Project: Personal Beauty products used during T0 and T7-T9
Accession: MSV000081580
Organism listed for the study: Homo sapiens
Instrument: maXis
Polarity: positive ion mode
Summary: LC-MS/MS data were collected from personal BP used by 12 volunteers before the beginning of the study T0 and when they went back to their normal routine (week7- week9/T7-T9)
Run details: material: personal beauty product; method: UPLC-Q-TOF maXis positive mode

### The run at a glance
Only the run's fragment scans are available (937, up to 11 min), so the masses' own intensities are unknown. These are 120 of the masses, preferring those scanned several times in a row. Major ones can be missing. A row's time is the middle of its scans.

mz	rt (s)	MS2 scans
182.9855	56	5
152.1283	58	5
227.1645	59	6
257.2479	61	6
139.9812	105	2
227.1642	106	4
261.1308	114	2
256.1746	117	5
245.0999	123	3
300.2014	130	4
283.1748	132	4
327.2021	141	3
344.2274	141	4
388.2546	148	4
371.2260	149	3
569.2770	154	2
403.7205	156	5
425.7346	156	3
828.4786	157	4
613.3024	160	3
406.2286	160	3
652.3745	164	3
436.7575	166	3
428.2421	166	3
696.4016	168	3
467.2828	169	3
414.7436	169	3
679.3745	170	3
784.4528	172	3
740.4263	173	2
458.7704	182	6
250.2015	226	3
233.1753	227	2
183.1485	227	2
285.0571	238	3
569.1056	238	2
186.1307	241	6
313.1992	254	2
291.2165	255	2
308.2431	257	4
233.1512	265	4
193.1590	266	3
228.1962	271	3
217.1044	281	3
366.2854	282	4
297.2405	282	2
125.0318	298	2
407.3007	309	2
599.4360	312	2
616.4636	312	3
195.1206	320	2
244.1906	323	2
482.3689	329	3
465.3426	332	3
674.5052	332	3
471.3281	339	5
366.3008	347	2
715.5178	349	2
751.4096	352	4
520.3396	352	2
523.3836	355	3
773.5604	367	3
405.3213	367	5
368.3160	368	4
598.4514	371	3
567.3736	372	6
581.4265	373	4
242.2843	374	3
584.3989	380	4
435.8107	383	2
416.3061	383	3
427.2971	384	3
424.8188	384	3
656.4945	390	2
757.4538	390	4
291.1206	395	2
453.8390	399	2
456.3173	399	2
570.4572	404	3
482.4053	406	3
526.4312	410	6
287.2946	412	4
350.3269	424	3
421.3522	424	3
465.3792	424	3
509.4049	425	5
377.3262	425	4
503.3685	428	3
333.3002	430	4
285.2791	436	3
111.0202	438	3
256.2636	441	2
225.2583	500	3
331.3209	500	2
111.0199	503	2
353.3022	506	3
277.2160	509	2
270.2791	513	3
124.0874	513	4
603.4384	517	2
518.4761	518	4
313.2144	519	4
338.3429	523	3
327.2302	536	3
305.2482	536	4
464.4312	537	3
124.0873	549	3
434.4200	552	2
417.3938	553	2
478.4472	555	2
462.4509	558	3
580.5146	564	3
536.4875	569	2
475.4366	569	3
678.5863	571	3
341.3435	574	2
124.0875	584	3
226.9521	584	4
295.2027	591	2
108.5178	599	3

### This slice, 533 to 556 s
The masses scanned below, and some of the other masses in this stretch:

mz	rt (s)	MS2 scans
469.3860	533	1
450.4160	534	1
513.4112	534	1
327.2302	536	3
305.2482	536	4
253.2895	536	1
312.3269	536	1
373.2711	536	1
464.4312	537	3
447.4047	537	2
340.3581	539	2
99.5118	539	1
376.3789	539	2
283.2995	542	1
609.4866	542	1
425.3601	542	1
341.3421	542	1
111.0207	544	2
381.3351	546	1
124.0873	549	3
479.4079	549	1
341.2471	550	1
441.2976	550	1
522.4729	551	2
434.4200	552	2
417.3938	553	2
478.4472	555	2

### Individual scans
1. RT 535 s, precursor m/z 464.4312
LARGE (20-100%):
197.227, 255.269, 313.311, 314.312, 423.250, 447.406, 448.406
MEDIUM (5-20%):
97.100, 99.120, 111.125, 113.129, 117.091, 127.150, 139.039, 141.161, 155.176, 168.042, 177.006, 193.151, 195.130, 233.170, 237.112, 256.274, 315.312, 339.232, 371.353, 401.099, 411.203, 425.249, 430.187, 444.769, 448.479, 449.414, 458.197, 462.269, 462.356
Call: The ion is C26H58NO5+. A better scan would help confirm this. Some main peaks are unassigned, so the spectrum may be mixed.

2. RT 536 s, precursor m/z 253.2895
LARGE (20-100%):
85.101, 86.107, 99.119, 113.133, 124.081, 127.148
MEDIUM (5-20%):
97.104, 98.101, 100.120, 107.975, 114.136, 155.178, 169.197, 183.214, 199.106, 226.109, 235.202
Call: Ion formula probably C18H37+. A better scan would help confirm this.

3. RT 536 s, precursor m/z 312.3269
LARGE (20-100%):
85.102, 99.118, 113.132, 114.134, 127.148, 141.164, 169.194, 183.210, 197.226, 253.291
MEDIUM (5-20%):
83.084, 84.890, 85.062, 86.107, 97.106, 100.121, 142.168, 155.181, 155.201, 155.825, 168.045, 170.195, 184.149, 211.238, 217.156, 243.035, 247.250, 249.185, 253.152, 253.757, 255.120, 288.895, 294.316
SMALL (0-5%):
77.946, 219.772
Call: The ion is C20H42NO+. Estimated probability 0.98.
Peak formulas, by exact mass: 294.316: C20H40N+ | 253.291: C18H37+ | 197.226: C14H29+ | 183.210: C13H27+ | 169.194: C12H25+ | 155.181: C11H23+ | 141.164: C10H21+ | 127.148: C9H19+ | 113.132: C8H17+ | 85.102: C6H13+ | 83.084: C6H11+

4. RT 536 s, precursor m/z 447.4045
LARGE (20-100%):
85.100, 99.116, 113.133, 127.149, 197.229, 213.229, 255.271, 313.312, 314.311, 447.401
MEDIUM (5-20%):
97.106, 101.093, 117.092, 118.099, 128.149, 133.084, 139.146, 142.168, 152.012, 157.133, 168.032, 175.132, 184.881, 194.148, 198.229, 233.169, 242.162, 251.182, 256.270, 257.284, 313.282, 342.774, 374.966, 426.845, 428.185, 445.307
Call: Ion formula probably C26H55O5+. A better scan would help confirm this.

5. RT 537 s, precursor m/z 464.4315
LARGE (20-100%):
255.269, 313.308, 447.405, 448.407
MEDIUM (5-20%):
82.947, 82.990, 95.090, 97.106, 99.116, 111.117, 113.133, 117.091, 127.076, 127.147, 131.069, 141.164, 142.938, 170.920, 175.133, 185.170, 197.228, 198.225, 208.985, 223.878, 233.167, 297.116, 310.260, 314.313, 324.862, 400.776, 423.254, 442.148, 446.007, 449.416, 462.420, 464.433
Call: Likely formula C26H54O5 ([M+NH4]+, ion C26H58NO5+). Estimated probability 0.81.
Structure candidates for C26H54O5 [M+NH4]+, most likely first: CCCCCCCCCCCCCCOCC(C)OCC(C)OCC(C)OCC(C)O (in silico) 19% | something else 81%
Peak formulas, by exact mass: 464.433: C26H58NO5+ (precursor) | 447.405: C26H55O5+ | 255.269: C17H35O+ | 197.228: C14H29+ | 175.133: C9H19O3+ | 141.164: C10H21+ | 131.069: C6H11O3+ | 127.147: C9H19+ | 127.076: C7H11O2+ | 117.091: C6H13O2+ | 113.133: C8H17+ | 111.117: C8H15+ | 99.116: C7H15+

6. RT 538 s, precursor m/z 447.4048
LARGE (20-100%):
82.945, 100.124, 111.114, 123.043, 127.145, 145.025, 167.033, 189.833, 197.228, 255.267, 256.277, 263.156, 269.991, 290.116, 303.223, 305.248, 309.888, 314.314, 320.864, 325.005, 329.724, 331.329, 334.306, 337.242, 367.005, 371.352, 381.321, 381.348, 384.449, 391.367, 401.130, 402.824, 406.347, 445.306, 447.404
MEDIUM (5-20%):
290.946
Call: Appears at about the same time as scan 5, and the two masses fit one molecule, C26H54O5, as [M+NH4]+ there and [M+H]+ here. That would make the ion C26H55O5+.

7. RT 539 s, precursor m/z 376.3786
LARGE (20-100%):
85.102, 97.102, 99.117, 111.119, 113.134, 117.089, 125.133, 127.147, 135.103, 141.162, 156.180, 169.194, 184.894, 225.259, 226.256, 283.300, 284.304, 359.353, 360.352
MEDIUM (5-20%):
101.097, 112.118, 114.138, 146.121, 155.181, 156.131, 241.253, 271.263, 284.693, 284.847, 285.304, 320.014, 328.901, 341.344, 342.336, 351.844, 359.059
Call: Likely formula C22H46O3 ([M+NH4]+, ion C22H50NO3+). A better scan would help confirm this. Estimated probability 0.91.
Structure candidates for C22H46O3 [M+NH4]+, most likely first: 2-(2-octadecoxyethoxy)ethanol, CCCCCCCCCCCCCCCCCCOCCOCCO 39% | 2-[2-(16-methylheptadecoxy)ethoxy]ethanol, CC(C)CCCCCCCCCCCCCCCOCCOCCO 3% | something else 58%
Peak formulas, by exact mass: 359.353: C22H47O3+ | 342.336: C21H44NO2+ | 341.344: C22H45O2+ | 283.300: C19H39O+ | 169.194: C12H25+ | 141.162: C10H21+ | 135.103: C6H15O3+ | 127.147: C9H19+ | 125.133: C9H17+ | 117.089: C6H13O2+ | 101.097: C6H13O+ | 99.117: C7H15+ | 97.102: C7H13+ | 85.102: C6H13+

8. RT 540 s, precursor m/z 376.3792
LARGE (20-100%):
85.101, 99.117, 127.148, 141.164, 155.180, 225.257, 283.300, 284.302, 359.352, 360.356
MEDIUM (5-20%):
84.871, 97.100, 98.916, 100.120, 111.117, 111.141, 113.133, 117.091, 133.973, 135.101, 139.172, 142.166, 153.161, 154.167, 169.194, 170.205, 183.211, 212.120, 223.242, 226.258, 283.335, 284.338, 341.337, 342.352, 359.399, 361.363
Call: Ion formula probably C22H50NO3+. Estimated probability 0.56.
Peak formulas, by exact mass: 359.352: C22H47O3+ | 283.335: C20H43+ | 283.300: C19H39O+ | 183.211: C13H27+ | 169.194: C12H25+ | 155.180: C11H23+ | 141.164: C10H21+ | 135.101: C6H15O3+ | 127.148: C9H19+ | 117.091: C6H13O2+ | 113.133: C8H17+ | 111.117: C8H15+ | 99.117: C7H15+ | 97.100: C7H13+ | 85.101: C6H13+

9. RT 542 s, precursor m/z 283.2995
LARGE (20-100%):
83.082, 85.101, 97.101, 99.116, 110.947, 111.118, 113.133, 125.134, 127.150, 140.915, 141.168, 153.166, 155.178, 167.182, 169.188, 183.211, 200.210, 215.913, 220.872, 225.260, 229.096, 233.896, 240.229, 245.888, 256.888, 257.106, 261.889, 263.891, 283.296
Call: Likely formula C19H38O ([M+H]+, ion C19H39O+). Some main peaks are unassigned, so the spectrum may be mixed.

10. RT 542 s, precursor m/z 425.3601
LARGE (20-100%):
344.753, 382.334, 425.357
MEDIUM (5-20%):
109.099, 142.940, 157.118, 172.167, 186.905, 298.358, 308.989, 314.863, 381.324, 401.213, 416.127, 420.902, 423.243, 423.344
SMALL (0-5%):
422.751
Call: Ion formula probably C24H50NaO4+. This ion alone may not settle the call.

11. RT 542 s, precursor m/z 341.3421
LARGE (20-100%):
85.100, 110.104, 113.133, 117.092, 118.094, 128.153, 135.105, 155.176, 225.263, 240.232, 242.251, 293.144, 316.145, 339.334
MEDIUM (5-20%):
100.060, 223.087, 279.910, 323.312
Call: Ion formula probably C22H45O2+.

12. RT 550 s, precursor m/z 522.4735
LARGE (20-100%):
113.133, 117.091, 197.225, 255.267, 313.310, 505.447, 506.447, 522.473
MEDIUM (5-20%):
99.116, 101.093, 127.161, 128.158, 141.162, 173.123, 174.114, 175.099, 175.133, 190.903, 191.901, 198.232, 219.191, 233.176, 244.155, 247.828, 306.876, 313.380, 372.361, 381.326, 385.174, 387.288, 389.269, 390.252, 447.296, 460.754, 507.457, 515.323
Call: Losses from the precursor: NH3 to 505.447. Small ions: 113.133 C8H17+, 99.116 C7H15+.

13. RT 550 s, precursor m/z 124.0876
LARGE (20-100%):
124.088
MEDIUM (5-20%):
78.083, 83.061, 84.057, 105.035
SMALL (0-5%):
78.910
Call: Ion formula probably C6H10N3+. A better scan would help confirm this.

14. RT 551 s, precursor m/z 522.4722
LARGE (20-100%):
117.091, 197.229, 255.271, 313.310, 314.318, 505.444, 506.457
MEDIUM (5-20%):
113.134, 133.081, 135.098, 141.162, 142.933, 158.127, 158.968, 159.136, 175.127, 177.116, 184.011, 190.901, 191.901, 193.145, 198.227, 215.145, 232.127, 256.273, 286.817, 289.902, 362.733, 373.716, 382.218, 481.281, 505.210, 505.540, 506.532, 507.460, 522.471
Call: Losses from the precursor: NH3 to 505.444. Small ions: 141.162 C10H21+.

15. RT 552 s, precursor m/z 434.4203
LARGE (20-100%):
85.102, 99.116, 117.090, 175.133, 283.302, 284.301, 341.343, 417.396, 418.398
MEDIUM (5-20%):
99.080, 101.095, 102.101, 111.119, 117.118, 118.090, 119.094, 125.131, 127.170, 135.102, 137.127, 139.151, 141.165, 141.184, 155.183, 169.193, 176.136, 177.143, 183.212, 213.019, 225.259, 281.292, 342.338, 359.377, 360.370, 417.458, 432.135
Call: Tentatively 1-[1-(1-hexadecoxypropan-2-yloxy)propan-2-yloxy]propan-2-ol, CCCCCCCCCCCCCCCCOCC(C)OCC(C)OCC(C)O or a related isomer (C25H52O4, [M+NH4]+). A better scan would help confirm this. Estimated probability 0.51.
Structure candidates for C25H52O4 [M+NH4]+, most likely first: 1-[1-(1-hexadecoxypropan-2-yloxy)propan-2-yloxy]propan-2-ol, CCCCCCCCCCCCCCCCOCC(C)OCC(C)OCC(C)O 37% | 2-[2-(2-hexadecoxypropoxy)propoxy]propan-1-ol, CCCCCCCCCCCCCCCCOC(C)COC(C)COC(C)CO 7% | something else 56%
Peak formulas, by exact mass: 417.396: C25H53O4+ | 341.343: C22H45O2+ | 225.259: C16H33+ | 183.212: C13H27+ | 175.133: C9H19O3+ | 135.102: C6H15O3+ | 117.090: C6H13O2+ | 101.095: C6H13O+ | 99.116: C7H15+ | 99.080: C6H11O+ | 85.102: C6H13+

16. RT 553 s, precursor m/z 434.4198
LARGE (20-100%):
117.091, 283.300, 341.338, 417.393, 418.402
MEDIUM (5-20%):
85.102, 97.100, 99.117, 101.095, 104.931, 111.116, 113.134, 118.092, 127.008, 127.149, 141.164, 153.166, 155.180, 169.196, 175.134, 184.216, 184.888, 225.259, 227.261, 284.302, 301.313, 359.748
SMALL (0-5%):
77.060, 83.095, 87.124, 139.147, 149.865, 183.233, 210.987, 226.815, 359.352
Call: Tentatively 1-[1-(1-hexadecoxypropan-2-yloxy)propan-2-yloxy]propan-2-ol, CCCCCCCCCCCCCCCCOCC(C)OCC(C)OCC(C)O or a related isomer (C25H52O4, [M+NH4]+). Estimated probability 0.52.
Structure candidates for C25H52O4 [M+NH4]+, most likely first: 1-[1-(1-hexadecoxypropan-2-yloxy)propan-2-yloxy]propan-2-ol, CCCCCCCCCCCCCCCCOCC(C)OCC(C)OCC(C)O 41% | 2-[2-(2-hexadecoxypropoxy)propoxy]propan-1-ol, CCCCCCCCCCCCCCCCOC(C)COC(C)COC(C)CO 8% | something else 51%
Peak formulas, by exact mass: 417.393: C25H53O4+ | 359.352: C22H47O3+ | 341.338: C22H45O2+ | 225.259: C16H33+ | 169.196: C12H25+ | 155.180: C11H23+ | 141.164: C10H21+ | 139.147: C10H19+ | 127.149: C9H19+ | 117.091: C6H13O2+ | 111.116: C8H15+ | 101.095: C6H13O+ | 99.117: C7H15+ | 97.100: C7H13+ | 85.102: C6H13+ | 77.060: C3H9O2+

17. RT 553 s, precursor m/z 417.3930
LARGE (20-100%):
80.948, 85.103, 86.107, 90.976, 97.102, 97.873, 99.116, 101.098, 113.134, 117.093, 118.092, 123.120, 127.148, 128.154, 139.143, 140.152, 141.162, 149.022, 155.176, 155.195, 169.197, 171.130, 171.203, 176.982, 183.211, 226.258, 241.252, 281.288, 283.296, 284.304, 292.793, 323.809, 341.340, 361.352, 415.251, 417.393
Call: Elutes with scan 15, and the two masses fit one molecule, C25H52O4, as [M+NH4]+ there and [M+H]+ here. The ion is then C25H53O4+.

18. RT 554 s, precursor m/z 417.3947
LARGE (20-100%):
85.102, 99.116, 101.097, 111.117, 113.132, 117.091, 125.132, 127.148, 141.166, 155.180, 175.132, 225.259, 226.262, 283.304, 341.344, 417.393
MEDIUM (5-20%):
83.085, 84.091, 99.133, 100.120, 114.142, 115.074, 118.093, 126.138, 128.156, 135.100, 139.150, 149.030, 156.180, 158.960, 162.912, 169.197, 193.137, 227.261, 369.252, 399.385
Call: Elutes with scan 15, and the two masses fit one molecule, C25H52O4, as [M+NH4]+ there and [M+H]+ here. So this ion is probably C25H53O4+.
Peak formulas, by exact mass: 417.393: C25H53O4+ (precursor) | 399.385: C25H51O3+ | 341.344: C22H45O2+ | 225.259: C16H33+ | 175.132: C9H19O3+ | 155.180: C11H23+ | 135.100: C6H15O3+ | 127.148: C9H19+ | 125.132: C9H17+ | 117.091: C6H13O2+ | 115.074: C6H11O2+ | 113.132: C8H17+ | 111.117: C8H15+ | 101.097: C6H13O+ | 99.116: C7H15+ | 85.102: C6H13+ | 83.085: C6H11+

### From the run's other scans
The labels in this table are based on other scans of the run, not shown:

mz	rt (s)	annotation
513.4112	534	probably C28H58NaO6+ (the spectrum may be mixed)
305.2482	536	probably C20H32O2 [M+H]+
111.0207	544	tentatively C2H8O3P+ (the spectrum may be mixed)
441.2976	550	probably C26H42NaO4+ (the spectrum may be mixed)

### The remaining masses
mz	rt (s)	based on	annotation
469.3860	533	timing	probably [M+Na]+ of the molecule that gives 464.4312 (C26H54O5)
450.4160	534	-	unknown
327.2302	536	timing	probably [M+Na]+ of the molecule that gives 305.2482 (C20H32O2)
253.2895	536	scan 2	tentatively C18H37+
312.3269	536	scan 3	C20H42NO+
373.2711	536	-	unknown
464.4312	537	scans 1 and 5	probably C26H54O5 [M+NH4]+
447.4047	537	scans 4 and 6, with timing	probably [M+H]+ of the molecule that gives 464.4312 (C26H54O5)
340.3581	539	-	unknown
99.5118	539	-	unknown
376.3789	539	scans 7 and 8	probably C22H46O3 [M+NH4]+
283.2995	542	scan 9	probably C19H38O [M+H]+ (the spectrum may be mixed)
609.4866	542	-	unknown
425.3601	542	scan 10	tentatively C24H50NaO4+
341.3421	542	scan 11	tentatively C22H45O2+
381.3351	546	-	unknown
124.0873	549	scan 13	tentatively C6H10N3+
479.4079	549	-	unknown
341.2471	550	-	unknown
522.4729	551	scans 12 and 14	unknown
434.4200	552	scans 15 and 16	tentatively 1-[1-(1-hexadecoxypropan-2-yloxy)propan-2-yloxy]propan-2-ol or an isomer, C25H52O4 [M+NH4]+, usually a lab contaminant
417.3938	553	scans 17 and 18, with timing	probably [M+H]+ of the molecule that gives 434.4200 (C25H52O4), usually a lab contaminant
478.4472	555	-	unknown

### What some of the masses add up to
- At 536 s, 2 masses probably come from one molecule, C20H32O2: 305.2482 [M+H]+ and 327.2302 [M+Na]+.
- At 537 s, 3 masses probably come from one molecule, C26H54O5: 464.4312 [M+NH4]+, 447.4047 [M+H]+ and 469.3860 [M+Na]+.
- At 552 s, 2 masses probably come from one molecule, tentatively 1-[1-(1-hexadecoxypropan-2-yloxy)propan-2-yloxy]propan-2-ol or an isomer (C25H52O4), usually a lab contaminant: 434.4200 [M+NH4]+ and 417.3938 [M+H]+.